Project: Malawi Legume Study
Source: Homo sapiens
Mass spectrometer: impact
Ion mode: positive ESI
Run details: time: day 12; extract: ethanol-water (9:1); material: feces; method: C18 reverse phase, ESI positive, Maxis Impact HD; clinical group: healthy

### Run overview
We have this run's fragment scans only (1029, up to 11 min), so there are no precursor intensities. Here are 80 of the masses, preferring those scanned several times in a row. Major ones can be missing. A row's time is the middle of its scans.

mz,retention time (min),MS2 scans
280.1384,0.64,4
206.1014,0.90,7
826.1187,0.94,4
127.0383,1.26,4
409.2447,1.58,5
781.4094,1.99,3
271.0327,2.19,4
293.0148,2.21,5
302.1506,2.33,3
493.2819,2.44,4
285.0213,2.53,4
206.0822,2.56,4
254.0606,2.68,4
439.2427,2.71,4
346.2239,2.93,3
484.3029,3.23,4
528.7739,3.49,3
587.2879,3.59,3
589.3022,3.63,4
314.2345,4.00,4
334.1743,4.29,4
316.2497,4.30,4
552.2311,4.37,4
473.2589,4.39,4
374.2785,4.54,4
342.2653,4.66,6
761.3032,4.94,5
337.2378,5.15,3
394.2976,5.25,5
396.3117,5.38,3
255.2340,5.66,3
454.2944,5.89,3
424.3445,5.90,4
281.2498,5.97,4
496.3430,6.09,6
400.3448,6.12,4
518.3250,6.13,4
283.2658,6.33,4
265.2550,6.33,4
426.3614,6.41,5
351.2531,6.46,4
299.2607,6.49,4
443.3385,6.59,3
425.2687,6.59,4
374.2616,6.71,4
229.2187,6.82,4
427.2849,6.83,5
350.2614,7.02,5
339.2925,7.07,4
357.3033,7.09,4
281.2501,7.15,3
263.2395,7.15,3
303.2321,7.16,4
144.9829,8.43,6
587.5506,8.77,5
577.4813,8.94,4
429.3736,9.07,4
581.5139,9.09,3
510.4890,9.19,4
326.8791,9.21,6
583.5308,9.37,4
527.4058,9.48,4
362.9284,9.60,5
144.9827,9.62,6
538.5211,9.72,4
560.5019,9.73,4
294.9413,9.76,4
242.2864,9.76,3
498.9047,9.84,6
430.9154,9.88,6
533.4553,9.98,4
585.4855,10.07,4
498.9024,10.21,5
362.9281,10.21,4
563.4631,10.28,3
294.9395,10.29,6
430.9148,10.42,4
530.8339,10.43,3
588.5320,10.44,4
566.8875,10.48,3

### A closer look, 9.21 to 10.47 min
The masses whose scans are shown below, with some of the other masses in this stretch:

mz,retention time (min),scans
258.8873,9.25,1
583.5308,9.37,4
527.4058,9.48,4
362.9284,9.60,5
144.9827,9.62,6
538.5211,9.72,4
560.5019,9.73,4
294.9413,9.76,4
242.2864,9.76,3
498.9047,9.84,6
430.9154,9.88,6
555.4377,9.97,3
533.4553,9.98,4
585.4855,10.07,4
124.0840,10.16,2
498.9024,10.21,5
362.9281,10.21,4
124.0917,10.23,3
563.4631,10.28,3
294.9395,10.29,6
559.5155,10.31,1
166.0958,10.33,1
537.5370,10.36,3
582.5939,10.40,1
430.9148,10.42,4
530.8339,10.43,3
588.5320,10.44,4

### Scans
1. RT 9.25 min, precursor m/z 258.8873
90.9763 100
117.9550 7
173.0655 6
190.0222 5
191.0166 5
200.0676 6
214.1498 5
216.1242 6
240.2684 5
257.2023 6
Probably not a sample metabolite as such: salt cluster ion, CH5O4Cl2Na3K+. This scan alone may not settle the call.

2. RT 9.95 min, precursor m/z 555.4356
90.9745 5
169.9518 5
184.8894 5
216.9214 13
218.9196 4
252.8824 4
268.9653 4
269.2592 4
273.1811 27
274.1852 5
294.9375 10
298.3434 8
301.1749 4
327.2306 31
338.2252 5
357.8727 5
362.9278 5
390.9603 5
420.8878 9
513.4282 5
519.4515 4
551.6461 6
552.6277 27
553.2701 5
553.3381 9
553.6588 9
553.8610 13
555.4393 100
Mass differences fit C2H2O to 513.4282.

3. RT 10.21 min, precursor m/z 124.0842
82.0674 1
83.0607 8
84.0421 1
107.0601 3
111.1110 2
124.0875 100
Formula candidates: C4H11N3Na+, score 0.09.

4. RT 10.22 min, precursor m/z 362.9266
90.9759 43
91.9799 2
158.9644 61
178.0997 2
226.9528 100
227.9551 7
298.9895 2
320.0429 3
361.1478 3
Reads as salt cluster ion.

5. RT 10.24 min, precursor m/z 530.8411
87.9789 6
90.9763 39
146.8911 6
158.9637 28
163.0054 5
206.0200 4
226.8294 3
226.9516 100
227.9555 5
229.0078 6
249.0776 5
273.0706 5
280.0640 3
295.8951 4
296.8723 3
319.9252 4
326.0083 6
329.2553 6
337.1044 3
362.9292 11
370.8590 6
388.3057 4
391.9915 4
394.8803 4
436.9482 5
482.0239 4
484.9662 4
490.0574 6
Reads as inorganic or metal-containing ion.

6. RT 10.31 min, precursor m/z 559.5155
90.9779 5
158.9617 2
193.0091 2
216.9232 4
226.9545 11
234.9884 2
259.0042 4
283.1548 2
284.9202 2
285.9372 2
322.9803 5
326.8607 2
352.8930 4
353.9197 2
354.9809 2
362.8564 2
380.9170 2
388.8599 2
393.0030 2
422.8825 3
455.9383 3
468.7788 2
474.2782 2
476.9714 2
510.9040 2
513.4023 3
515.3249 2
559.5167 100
Tentative composition C34H68N2NaO2+. This ion alone may not settle the call.

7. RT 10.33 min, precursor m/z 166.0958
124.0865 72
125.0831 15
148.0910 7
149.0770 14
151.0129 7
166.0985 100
Likely formula C8H11N3O ([M+H]+, ion C8H12N3O+).
Fragment ions: 124.0865 C6H10N3+ loss of C2H2O; 166.0985 C8H12N3O+ (precursor)

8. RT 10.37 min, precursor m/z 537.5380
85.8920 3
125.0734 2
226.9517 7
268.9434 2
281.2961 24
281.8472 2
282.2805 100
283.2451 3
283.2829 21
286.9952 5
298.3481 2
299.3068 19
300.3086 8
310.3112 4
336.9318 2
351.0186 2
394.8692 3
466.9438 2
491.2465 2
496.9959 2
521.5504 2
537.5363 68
Likely formula C34H68N2O2 ([M+H]+, ion C34H69N2O2+). This scan alone may not settle the call.
Fragment ions: 281.2961 C18H37N2+; 282.2805 C18H36NO+; 299.3068 C18H39N2O+; 537.5363 C34H69N2O2+ (precursor)
Chance of each structure for C34H68N2O2 [M+H]+: N-[2-(hexadecanoylamino)ethyl]hexadecanamide, CCCCCCCCCCCCCCCC(=O)NCCNC(=O)CCCCCCCCCCCCCCC (24%); 2-hexyl-N-[2-(2-hexyldecanoylamino)ethyl]decanamide, CCCCCCCCC(CCCCCC)C(=O)NCCNC(=O)C(CCCCCC)CCCCCCCC (4%); not listed (72%)

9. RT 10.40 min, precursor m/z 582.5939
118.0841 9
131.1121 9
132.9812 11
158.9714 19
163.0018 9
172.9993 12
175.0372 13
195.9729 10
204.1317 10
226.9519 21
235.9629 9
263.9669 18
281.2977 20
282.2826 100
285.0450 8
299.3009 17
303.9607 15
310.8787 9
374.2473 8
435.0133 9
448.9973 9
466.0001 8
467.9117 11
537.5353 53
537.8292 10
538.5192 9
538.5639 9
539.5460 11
Tentatively N-[2-(hexadecanoylamino)ethyl]octadecanamide, CCCCCCCCCCCCCCCCCC(=O)NCCNC(=O)CCCCCCCCCCCCCCC or a related isomer (C36H72N2O2, [M+NH4]+). This scan alone may not settle the call.
Fragment ions: 281.2977 C18H37N2+; 282.2826 C18H36NO+; 537.5353 C34H69N2O2+ loss of C2H7N; 538.5639 C35H72NO2+ loss of CH4N2

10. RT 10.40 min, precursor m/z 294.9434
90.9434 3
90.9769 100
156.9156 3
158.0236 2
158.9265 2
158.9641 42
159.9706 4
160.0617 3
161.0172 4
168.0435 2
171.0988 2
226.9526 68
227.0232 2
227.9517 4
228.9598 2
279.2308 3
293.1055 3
Reads as inorganic or metal-containing ion.

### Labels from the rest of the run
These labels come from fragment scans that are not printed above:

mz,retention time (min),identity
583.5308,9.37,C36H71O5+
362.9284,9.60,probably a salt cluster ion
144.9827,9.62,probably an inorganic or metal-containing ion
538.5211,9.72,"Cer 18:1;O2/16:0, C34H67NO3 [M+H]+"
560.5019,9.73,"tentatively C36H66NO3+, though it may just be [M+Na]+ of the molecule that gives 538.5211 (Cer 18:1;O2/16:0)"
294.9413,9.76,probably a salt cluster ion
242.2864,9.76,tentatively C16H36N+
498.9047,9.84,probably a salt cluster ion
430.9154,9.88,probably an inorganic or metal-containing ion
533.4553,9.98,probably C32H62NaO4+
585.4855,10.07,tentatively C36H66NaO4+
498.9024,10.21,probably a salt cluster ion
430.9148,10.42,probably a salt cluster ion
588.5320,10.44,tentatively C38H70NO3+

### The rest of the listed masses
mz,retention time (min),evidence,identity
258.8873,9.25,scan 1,probably a salt cluster ion
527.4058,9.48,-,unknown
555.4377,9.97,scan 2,unknown
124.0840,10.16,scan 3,unknown
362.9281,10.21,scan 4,probably a salt cluster ion
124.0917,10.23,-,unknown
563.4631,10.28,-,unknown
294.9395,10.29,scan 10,probably an inorganic or metal-containing ion
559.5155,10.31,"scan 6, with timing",probably [M+Na]+ of the molecule that gives 537.5370 (C34H68N2O2)
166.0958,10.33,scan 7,probably C8H11N3O [M+H]+
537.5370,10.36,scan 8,probably C34H68N2O2 [M+H]+
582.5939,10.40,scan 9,"tentatively N-[2-(hexadecanoylamino)ethyl]octadecanamide or an isomer, C36H72N2O2 [M+NH4]+, usually a lab contaminant"
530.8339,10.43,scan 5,probably an inorganic or metal-containing ion

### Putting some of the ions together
- At 10.36 min, 2 masses probably come from one molecule, C34H68N2O2: 537.5370 [M+H]+ and 559.5155 [M+Na]+.